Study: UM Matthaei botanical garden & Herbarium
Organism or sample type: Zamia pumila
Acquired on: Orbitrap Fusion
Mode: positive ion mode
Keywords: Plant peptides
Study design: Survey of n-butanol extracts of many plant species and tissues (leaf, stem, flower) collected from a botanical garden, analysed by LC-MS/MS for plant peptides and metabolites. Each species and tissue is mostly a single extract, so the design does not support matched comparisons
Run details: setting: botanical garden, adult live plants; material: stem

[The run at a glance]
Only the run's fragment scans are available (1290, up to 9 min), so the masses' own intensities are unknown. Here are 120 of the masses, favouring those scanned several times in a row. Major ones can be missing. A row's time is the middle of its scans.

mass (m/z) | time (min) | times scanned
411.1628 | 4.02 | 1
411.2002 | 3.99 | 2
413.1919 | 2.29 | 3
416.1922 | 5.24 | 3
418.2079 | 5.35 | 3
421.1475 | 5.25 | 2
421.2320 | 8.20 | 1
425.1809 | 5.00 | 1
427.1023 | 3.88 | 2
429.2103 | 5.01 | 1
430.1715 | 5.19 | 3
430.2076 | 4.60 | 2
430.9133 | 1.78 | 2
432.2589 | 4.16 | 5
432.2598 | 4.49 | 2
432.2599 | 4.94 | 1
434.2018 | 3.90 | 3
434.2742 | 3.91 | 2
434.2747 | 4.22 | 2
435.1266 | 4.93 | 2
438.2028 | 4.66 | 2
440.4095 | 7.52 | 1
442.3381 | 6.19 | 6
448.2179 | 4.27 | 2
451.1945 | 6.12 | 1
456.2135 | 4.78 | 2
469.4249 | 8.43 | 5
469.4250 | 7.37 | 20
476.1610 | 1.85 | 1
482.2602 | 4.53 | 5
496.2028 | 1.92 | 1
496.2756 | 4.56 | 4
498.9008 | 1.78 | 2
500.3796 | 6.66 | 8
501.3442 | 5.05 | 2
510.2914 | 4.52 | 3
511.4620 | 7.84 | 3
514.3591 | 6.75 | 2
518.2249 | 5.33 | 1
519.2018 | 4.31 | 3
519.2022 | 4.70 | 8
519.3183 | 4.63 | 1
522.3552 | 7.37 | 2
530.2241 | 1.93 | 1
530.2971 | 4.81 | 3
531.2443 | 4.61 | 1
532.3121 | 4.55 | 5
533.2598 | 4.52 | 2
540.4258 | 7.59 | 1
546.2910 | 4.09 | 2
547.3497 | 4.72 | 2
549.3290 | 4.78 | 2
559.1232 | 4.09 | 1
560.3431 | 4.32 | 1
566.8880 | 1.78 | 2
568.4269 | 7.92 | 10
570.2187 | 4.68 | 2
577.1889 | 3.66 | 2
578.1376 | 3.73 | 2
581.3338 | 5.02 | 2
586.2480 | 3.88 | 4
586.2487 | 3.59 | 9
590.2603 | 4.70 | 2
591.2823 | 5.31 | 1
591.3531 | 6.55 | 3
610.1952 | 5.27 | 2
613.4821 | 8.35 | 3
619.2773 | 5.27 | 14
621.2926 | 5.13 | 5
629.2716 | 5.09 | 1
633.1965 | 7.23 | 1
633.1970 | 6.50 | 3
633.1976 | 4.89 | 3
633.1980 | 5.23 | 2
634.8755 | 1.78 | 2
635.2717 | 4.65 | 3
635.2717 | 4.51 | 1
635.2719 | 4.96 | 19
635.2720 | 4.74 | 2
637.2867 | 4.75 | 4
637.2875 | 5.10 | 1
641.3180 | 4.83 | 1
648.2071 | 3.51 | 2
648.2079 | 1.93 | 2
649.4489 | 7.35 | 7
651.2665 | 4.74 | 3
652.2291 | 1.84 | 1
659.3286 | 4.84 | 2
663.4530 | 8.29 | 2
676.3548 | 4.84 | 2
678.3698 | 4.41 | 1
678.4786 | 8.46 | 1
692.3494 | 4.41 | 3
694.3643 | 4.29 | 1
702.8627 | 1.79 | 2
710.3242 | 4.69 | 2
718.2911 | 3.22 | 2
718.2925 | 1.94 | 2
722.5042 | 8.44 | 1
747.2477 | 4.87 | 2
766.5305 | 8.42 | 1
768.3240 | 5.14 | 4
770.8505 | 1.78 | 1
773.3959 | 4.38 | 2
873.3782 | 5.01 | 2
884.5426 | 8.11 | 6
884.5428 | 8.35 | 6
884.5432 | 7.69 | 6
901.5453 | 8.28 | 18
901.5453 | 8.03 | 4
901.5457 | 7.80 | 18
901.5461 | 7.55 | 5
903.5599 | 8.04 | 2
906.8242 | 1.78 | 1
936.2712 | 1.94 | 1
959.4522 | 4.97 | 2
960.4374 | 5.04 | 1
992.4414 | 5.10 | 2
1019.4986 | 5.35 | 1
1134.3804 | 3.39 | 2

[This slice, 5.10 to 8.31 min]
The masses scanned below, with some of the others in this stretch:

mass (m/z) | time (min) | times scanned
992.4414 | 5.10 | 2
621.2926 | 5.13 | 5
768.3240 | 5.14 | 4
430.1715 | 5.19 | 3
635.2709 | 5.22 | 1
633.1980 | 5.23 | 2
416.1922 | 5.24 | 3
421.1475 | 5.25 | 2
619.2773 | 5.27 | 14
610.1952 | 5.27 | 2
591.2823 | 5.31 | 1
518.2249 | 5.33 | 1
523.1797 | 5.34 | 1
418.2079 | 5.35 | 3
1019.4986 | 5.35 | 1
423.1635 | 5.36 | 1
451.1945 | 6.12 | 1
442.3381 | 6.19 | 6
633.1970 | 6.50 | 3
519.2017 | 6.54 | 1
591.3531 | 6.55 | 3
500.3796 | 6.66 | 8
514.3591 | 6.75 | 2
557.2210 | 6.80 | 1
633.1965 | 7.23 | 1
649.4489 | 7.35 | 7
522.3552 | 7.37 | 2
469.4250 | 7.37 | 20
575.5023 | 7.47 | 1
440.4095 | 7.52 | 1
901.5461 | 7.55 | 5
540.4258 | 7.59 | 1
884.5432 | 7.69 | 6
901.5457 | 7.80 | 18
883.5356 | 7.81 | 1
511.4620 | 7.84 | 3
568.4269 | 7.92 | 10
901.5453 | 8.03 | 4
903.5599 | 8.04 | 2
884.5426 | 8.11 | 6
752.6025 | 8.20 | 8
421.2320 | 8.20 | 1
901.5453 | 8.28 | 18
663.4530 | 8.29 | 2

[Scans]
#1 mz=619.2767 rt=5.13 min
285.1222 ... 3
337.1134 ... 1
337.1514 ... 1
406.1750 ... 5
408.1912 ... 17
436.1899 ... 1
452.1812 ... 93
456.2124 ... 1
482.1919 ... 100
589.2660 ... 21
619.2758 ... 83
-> Ion C33H39N4O8+, likely [M+H]+ of C33H38N4O8; structure open.
Annotated peaks:
- 619.2758 precursor
- 589.2660 C32H37N4O7+ (CH2O lost)
- 482.1919 C25H28N3O7+
- 452.1812 C24H26N3O6+
- 408.1912 C23H26N3O4+
- 406.1750 C23H24N3O4+

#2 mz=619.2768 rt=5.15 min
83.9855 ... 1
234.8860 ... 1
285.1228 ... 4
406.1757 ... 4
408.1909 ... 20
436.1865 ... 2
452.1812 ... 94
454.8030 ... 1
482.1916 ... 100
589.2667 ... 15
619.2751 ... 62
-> Ion C33H39N4O8+, likely [M+H]+ of C33H38N4O8; structure open.
Annotated peaks:
- 619.2751 precursor
- 589.2667 C32H37N4O7+ (CH2O lost)
- 482.1916 C25H28N3O7+
- 452.1812 C24H26N3O6+
- 408.1909 C23H26N3O4+
- 406.1757 C23H24N3O4+

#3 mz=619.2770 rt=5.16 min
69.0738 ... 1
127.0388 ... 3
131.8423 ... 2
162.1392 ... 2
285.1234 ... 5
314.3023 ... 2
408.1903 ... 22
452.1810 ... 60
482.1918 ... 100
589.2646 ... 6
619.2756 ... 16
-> Ion C33H39N4O8+, likely [M+H]+ of C33H38N4O8; structure open.
Annotated peaks:
- 619.2756 precursor
- 589.2646 C32H37N4O7+ (CH2O lost)
- 482.1918 C25H28N3O7+
- 452.1810 C24H26N3O6+
- 285.1234 C16H17N2O3+

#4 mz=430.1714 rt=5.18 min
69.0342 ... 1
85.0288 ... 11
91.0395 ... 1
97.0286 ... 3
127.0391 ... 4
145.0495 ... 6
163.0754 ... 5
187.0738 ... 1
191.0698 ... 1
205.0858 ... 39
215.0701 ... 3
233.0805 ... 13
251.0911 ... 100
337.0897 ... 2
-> Ion C19H28NO10+, likely [M+NH4]+ of C19H24O10; structure open.
Annotated peaks:
- 251.0911 C13H15O5+
- 233.0805 C13H13O4+
- 205.0858 C12H13O3+
- 163.0754 C10H11O2+
- 145.0495 C6H9O4+
- 85.0288 C4H5O2+

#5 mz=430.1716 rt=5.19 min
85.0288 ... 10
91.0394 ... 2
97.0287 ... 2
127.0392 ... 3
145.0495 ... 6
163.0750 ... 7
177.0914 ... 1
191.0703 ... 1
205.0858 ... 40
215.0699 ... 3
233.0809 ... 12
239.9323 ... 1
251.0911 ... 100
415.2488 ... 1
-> Ion C19H28NO10+, likely [M+NH4]+ of C19H24O10; structure open.
Annotated peaks:
- 251.0911 C13H15O5+
- 233.0809 C13H13O4+
- 205.0858 C12H13O3+
- 163.0750 C10H11O2+
- 145.0495 C6H9O4+
- 85.0288 C4H5O2+

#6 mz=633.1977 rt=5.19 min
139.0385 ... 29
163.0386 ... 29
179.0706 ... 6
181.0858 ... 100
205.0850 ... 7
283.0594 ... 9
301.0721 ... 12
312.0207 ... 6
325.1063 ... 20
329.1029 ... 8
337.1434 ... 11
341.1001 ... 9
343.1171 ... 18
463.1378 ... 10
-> Ion C34H33O12+, likely [M+H]+ of C34H32O12; structure open.
Annotated peaks:
- 463.1378 C26H23O8+
- 343.1171 C19H19O6+
- 337.1434 C21H21O4+
- 329.1029 C18H17O6+
- 325.1063 C19H17O5+
- 301.0721 C16H13O6+
- 283.0594 C16H11O5+
- 181.0858 C10H13O3+
- 179.0706 C10H11O3+
- 163.0386 C9H7O3+
- 139.0385 C7H7O3+

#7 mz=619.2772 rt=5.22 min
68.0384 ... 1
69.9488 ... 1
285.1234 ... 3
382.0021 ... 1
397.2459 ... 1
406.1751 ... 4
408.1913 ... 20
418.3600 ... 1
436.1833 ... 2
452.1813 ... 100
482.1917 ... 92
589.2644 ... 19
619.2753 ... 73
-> Ion C33H39N4O8+, likely [M+H]+ of C33H38N4O8; structure open.
Annotated peaks:
- 619.2753 precursor
- 589.2644 C32H37N4O7+ (CH2O lost)
- 482.1917 C25H28N3O7+
- 452.1813 C24H26N3O6+
- 408.1913 C23H26N3O4+
- 406.1751 C23H24N3O4+

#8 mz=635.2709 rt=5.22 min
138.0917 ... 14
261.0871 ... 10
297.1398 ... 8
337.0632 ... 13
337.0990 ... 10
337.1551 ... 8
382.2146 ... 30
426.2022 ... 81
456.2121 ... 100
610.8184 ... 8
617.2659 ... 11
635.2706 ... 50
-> Best ion formula, uncertain: C33H39N4O9+. A better scan would help confirm this.
Annotated peaks:
- 635.2706 precursor
- 456.2121 C24H30N3O6+
- 426.2022 C23H28N3O5+
- 337.1551 C20H21N2O3+
- 261.0871 C13H13N2O4+
- 138.0917 C8H12NO+

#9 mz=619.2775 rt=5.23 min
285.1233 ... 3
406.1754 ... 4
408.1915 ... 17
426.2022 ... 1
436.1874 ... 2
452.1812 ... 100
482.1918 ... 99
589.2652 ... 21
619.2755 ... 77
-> Ion C33H39N4O8+, likely [M+H]+ of C33H38N4O8; structure open.
Annotated peaks:
- 619.2755 precursor
- 589.2652 C32H37N4O7+ (CH2O lost)
- 482.1918 C25H28N3O7+
- 452.1812 C24H26N3O6+
- 408.1915 C23H26N3O4+
- 406.1754 C23H24N3O4+

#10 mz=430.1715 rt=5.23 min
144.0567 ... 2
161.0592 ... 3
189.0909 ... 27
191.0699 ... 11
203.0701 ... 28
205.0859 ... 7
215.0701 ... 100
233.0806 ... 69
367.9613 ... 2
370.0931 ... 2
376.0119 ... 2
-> Ion C19H28NO10+, likely [M+NH4]+ of C19H24O10; structure open.
Annotated peaks:
- 233.0806 C13H13O4+
- 215.0701 C13H11O3+
- 205.0859 C12H13O3+
- 203.0701 C12H11O3+
- 191.0699 C11H11O3+
- 189.0909 C12H13O2+

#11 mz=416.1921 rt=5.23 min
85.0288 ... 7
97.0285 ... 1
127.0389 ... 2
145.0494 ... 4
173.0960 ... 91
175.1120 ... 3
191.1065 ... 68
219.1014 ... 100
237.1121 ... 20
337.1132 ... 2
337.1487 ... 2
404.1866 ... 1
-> Ion C19H30NO9+, likely [M+NH4]+ of C19H26O9; structure open.
Annotated peaks:
- 237.1121 C13H17O4+
- 219.1014 C13H15O3+
- 191.1065 C12H15O2+
- 173.0960 C12H13O+
- 145.0494 C6H9O4+
- 85.0288 C4H5O2+

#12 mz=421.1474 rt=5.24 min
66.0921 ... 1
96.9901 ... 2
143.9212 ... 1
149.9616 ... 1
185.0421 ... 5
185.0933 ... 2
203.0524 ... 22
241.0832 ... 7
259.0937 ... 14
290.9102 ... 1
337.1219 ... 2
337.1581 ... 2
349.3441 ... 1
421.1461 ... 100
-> Comes out with scan 11, and together they fit one molecule, C19H26O9, as [M+NH4]+ there and [M+Na]+ here. The ion is then C19H26NaO9+.
Annotated peaks:
- 421.1461 precursor
- 259.0937 C13H16NaO4+
- 241.0832 C13H14NaO3+
- 203.0524 C6H12NaO6+
- 185.0933 C11H14NaO+
- 185.0421 C6H10NaO5+
- 96.9901 C2H2NaO3+

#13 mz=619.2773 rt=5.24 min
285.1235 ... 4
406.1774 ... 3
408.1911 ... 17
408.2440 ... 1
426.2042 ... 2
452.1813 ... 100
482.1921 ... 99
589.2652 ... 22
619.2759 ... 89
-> Ion C33H39N4O8+, likely [M+H]+ of C33H38N4O8; structure open.
Annotated peaks:
- 619.2759 precursor
- 589.2652 C32H37N4O7+ (CH2O lost)
- 482.1921 C25H28N3O7+
- 452.1813 C24H26N3O6+
- 408.1911 C23H26N3O4+

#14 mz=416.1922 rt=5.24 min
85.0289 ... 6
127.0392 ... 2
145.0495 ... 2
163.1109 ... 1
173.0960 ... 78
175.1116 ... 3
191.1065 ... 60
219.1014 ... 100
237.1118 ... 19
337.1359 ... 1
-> Ion C19H30NO9+, likely [M+NH4]+ of C19H26O9; structure open.
Annotated peaks:
- 237.1118 C13H17O4+
- 219.1014 C13H15O3+
- 191.1065 C12H15O2+
- 173.0960 C12H13O+
- 85.0289 C4H5O2+

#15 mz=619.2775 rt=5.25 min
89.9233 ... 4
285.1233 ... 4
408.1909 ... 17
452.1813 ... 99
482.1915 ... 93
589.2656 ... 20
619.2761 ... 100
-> Ion C33H39N4O8+, likely [M+H]+ of C33H38N4O8; structure open.
Annotated peaks:
- 619.2761 precursor
- 589.2656 C32H37N4O7+ (CH2O lost)
- 482.1915 C25H28N3O7+
- 452.1813 C24H26N3O6+
- 408.1909 C23H26N3O4+
- 285.1233 C16H17N2O3+

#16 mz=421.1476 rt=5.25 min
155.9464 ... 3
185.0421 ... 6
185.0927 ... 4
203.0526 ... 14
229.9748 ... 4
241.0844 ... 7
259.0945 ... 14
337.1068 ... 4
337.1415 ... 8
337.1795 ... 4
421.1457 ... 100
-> Appears at about the same time as scan 11, and the two masses fit one molecule, C19H26O9, as [M+NH4]+ there and [M+Na]+ here. The ion is then C19H26NaO9+.
Chance of each structure for C19H26O9 [M+Na]+:
- CC(=O)c1ccc2c(c1)C(OC1OC(CO)C(O)C(O)C1O)C(O)C(C)CO2 (0.05)
- CC(=O)c1cc2c(cc1O)OC(C(C)(C)OC1OC(CO)C(O)C(O)C1O)C2 (in silico) (0.05)
- none of these (0.90)
Annotated peaks:
- 421.1457 precursor
- 259.0945 C13H16NaO4+
- 241.0844 C13H14NaO3+
- 203.0526 C6H12NaO6+
- 185.0421 C6H10NaO5+

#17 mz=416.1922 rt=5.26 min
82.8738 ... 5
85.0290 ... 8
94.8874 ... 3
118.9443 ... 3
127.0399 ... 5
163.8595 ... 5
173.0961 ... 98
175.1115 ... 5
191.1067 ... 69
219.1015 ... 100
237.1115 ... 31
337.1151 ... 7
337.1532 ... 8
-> Ion C19H30NO9+, likely [M+NH4]+ of C19H26O9; structure open.
Annotated peaks:
- 237.1115 C13H17O4+
- 219.1015 C13H15O3+
- 191.1067 C12H15O2+
- 175.1115 C12H15O+
- 173.0961 C12H13O+
- 127.0399 C6H7O3+
- 85.0290 C4H5O2+

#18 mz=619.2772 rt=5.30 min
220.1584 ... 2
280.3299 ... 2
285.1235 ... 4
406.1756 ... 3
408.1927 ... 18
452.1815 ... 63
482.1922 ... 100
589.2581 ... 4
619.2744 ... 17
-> Ion C33H39N4O8+, likely [M+H]+ of C33H38N4O8; structure open.
Annotated peaks:
- 619.2744 precursor
- 482.1922 C25H28N3O7+
- 452.1815 C24H26N3O6+
- 408.1927 C23H26N3O4+

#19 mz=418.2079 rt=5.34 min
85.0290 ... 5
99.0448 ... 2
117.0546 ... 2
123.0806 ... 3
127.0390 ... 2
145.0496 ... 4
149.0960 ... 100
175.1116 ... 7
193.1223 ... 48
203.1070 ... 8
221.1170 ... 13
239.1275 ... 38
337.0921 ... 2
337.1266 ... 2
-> Ion C19H32NO9+, likely [M+NH4]+ of C19H28O9; structure open.
Annotated peaks:
- 239.1275 C13H19O4+
- 221.1170 C13H17O3+
- 203.1070 C13H15O2+
- 193.1223 C12H17O2+
- 175.1116 C12H15O+
- 149.0960 C10H13O+
- 145.0496 C6H9O4+
- 85.0290 C4H5O2+

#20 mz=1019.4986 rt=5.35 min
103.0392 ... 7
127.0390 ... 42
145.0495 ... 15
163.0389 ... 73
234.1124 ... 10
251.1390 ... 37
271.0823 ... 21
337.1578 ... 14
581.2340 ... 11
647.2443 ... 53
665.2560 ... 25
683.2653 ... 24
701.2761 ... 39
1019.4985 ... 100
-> Best ion formula, uncertain: C49H77O22+. The selected precursor is its M+2 isotope peak.

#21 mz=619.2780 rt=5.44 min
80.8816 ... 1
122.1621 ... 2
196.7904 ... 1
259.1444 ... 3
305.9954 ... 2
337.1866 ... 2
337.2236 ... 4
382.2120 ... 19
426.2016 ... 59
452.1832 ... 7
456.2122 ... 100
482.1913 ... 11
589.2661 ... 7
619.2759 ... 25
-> Best ion formula, uncertain: C33H39N4O8+. A better scan would help confirm this.
Annotated peaks:
- 619.2759 precursor
- 589.2661 C32H37N4O7+ (CH2O lost)
- 482.1913 C25H28N3O7+
- 456.2122 C24H30N3O6+
- 452.1832 C24H26N3O6+
- 426.2016 C23H28N3O5+
- 382.2120 C22H28N3O3+

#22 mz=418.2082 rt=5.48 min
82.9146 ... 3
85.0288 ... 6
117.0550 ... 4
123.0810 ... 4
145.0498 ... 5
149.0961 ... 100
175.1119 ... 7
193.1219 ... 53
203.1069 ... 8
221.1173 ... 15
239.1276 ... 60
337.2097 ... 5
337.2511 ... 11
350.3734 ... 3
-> Ion C19H32NO9+, likely [M+NH4]+ of C19H28O9; structure open.
Annotated peaks:
- 239.1276 C13H19O4+
- 221.1173 C13H17O3+
- 203.1069 C13H15O2+
- 193.1219 C12H17O2+
- 175.1119 C12H15O+
- 149.0961 C10H13O+
- 145.0498 C6H9O4+
- 117.0550 C5H9O3+
- 85.0288 C4H5O2+

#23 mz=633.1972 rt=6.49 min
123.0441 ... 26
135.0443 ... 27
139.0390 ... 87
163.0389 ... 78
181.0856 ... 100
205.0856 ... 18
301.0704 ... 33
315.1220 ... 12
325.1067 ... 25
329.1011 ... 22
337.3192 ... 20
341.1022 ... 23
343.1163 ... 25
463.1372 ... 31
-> Ion C34H33O12+, likely [M+H]+ of C34H32O12; structure open.
Annotated peaks:
- 463.1372 C26H23O8+
- 343.1163 C19H19O6+
- 341.1022 C19H17O6+
- 329.1011 C18H17O6+
- 325.1067 C19H17O5+
- 315.1220 C18H19O5+
- 301.0704 C16H13O6+
- 205.0856 C12H13O3+
- 181.0856 C10H13O3+
- 163.0389 C9H7O3+
- 139.0390 C7H7O3+
- 135.0443 C8H7O2+
- 123.0441 C7H7O2+

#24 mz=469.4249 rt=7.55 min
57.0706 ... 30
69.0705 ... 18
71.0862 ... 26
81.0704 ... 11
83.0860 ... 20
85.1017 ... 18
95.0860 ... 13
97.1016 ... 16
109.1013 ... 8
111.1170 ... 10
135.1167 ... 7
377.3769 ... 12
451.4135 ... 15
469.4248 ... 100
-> Likely the lipid MG 26:1 (C29H56O4, [M+H]+).
Annotated peaks:
- 469.4248 precursor
- 451.4135 C29H55O3+ (H2O lost)
- 377.3769 C26H49O+ (C3H8O3 lost)
- 135.1167 C10H15+
- 111.1170 C8H15+
- 109.1013 C8H13+
- 97.1016 C7H13+
- 95.0860 C7H11+
- 85.1017 C6H13+
- 83.0860 C6H11+
- 81.0704 C6H9+
- 71.0862 C5H11+
- 69.0705 C5H9+
- 57.0706 C4H9+

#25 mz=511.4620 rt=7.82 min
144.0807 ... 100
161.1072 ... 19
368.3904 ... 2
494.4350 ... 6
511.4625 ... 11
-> [M+H]+ of C34H58N2O; a weak lead is tryptamine-C24:0, CCCCCCCCCCCCCCCCCCCCCCCC(=O)NCCc1c[nH]c2ccccc12 or something close to it.
Annotated peaks:
- 511.4625 precursor
- 494.4350 C34H56NO+ (NH3 lost)
- 161.1072 C10H13N2+
- 144.0807 C10H10N+

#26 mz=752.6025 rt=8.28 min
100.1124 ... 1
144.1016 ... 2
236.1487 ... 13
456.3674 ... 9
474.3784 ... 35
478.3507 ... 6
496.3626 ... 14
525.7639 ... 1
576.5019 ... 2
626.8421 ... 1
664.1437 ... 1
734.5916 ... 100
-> C44H82NO8+ fits the precursor's mass; [M+H]+ of C44H81NO8. Structure not assigned.
Annotated peaks:
- 734.5916 C44H80NO7+ (H2O lost)
- 496.3626 C28H50NO6+
- 474.3784 C26H52NO6+
- 456.3674 C26H50NO5+
- 236.1487 C10H22NO5+

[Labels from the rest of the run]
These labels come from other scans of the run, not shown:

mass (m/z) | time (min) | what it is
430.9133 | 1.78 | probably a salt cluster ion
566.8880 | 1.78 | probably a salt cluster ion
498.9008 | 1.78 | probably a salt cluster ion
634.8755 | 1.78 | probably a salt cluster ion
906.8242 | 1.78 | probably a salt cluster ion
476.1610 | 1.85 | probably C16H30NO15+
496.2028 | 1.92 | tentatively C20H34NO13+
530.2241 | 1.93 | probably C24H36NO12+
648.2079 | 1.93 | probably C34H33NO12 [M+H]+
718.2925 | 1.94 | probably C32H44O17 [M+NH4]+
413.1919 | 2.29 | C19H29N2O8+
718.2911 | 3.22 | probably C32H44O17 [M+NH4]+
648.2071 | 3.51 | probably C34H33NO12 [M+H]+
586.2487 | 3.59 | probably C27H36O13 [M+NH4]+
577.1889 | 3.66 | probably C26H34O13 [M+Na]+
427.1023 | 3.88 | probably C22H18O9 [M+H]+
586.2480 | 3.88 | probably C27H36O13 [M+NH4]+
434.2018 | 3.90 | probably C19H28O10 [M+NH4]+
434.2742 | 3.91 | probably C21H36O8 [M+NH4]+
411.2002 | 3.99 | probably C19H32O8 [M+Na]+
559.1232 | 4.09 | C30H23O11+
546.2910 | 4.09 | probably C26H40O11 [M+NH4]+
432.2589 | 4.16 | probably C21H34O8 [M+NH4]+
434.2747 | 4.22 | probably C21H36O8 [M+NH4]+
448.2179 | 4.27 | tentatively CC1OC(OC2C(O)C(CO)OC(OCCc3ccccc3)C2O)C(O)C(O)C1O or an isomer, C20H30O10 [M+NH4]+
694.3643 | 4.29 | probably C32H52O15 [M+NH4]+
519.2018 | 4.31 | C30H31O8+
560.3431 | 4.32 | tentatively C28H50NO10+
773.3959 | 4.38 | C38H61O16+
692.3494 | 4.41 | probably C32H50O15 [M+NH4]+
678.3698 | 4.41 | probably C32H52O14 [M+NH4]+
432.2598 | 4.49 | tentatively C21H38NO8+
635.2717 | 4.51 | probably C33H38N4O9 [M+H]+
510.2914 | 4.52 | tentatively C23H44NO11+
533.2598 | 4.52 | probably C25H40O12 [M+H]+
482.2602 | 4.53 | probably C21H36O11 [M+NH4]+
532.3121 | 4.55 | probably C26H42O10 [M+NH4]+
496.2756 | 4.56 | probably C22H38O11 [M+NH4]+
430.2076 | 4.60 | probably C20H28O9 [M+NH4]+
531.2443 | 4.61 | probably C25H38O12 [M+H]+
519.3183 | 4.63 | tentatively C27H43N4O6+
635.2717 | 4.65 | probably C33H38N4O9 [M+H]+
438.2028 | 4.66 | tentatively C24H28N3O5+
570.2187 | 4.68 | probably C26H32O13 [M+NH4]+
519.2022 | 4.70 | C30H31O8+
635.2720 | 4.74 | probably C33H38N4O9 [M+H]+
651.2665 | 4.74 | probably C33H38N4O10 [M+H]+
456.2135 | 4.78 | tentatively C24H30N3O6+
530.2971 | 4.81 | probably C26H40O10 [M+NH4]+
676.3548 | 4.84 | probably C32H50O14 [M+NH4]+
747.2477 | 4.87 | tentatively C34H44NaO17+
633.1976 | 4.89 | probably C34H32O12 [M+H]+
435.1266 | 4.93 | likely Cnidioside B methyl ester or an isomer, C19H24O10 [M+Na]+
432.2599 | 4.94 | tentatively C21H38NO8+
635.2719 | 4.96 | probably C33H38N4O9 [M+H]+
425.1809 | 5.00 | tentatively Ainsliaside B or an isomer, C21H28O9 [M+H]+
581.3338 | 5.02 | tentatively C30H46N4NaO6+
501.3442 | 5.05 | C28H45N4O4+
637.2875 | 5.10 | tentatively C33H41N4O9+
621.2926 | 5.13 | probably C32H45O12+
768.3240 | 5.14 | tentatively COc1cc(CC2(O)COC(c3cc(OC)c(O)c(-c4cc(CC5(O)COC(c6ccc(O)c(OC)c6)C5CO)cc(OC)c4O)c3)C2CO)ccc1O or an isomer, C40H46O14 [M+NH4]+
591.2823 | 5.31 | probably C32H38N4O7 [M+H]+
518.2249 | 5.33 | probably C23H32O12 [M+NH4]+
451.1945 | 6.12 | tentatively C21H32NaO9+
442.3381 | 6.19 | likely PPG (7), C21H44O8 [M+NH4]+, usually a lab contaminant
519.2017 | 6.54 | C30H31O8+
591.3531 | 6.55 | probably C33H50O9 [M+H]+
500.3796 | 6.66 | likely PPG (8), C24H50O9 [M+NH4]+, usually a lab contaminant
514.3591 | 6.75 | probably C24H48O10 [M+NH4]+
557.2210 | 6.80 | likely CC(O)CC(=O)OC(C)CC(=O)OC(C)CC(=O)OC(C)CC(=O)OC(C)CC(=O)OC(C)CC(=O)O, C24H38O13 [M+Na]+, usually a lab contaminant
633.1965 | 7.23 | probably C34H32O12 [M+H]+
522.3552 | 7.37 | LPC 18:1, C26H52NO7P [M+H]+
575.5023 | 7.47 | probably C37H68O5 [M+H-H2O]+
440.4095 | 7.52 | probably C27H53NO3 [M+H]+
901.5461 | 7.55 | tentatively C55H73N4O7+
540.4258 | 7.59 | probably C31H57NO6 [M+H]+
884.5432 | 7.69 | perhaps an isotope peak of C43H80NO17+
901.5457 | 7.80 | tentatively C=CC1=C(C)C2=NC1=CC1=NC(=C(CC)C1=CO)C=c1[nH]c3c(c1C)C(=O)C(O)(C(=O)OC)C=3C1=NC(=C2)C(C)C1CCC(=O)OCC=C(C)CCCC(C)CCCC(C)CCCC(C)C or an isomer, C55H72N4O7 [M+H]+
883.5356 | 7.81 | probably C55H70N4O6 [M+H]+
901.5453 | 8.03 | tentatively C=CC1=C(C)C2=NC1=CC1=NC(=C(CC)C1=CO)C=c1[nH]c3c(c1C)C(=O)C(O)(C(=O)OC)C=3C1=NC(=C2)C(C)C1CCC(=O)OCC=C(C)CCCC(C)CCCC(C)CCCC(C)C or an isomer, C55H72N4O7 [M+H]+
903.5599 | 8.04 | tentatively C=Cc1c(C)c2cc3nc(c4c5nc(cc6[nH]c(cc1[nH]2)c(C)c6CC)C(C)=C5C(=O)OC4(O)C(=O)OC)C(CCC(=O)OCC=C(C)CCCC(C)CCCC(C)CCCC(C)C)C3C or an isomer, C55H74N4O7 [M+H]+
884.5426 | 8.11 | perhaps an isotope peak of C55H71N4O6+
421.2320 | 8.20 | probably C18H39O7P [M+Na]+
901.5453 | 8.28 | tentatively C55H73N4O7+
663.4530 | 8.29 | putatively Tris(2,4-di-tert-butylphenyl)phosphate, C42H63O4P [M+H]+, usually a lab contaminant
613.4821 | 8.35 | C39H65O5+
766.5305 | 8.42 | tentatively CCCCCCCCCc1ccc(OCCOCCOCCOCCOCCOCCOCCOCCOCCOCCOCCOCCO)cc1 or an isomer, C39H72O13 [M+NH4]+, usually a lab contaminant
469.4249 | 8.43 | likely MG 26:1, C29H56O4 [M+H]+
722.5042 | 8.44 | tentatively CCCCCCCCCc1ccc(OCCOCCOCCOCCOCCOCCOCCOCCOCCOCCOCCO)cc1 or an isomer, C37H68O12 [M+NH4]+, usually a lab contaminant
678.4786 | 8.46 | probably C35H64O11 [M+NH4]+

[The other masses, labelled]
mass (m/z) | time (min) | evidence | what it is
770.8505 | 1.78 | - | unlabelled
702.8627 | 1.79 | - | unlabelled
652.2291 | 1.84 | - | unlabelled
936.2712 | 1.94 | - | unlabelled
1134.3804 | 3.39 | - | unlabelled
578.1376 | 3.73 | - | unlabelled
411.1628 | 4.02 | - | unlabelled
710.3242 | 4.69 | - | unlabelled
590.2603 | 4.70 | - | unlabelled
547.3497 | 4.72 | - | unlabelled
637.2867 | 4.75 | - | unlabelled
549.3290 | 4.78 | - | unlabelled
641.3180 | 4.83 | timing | probably [M+H-H2O]+ of the molecule that gives 676.3548 (C32H50O14)
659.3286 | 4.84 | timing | probably [M+H]+ of the molecule that gives 676.3548 (C32H50O14)
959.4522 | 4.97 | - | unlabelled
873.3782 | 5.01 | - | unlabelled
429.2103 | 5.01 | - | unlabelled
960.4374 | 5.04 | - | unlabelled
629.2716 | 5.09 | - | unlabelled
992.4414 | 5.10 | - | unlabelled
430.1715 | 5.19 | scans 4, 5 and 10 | probably C19H24O10 [M+NH4]+
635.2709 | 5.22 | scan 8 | tentatively C33H39N4O9+
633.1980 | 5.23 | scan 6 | probably C34H32O12 [M+H]+
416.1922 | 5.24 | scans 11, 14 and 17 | probably C19H26O9 [M+NH4]+
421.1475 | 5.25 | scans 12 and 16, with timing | probably [M+Na]+ of the molecule that gives 416.1922 (C19H26O9)
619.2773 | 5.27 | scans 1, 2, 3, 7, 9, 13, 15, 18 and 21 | probably C33H38N4O8 [M+H]+
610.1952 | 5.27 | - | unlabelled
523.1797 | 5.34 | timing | probably [M+Na]+ of the molecule that gives 518.2249 (C23H32O12)
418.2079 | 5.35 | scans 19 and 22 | probably C19H28O9 [M+NH4]+
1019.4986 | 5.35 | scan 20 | perhaps an isotope peak of C49H77O22+
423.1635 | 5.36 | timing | probably [M+Na]+ of the molecule that gives 418.2079 (C19H28O9)
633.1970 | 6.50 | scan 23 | probably C34H32O12 [M+H]+
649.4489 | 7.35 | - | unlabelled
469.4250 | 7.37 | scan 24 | likely MG 26:1, C29H56O4 [M+H]+
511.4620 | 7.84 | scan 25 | tentatively tryptamine-C24:0 or an isomer, C34H58N2O [M+H]+
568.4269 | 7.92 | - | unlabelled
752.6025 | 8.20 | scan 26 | probably C44H81NO8 [M+H]+
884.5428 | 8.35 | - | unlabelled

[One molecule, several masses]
- At 4.84 min, 3 masses probably come from one molecule, C32H50O14: 676.3548 [M+NH4]+, 659.3286 [M+H]+ and 641.3180 [M+H-H2O]+.
- At 5.24 min, 2 masses probably come from one molecule, C19H26O9: 416.1922 [M+NH4]+ and 421.1475 [M+Na]+.
- At 5.33 min, 2 masses probably come from one molecule, C23H32O12: 518.2249 [M+NH4]+ and 523.1797 [M+Na]+.
- At 5.35 min, 2 masses probably come from one molecule, C19H28O9: 418.2079 [M+NH4]+ and 423.1635 [M+Na]+.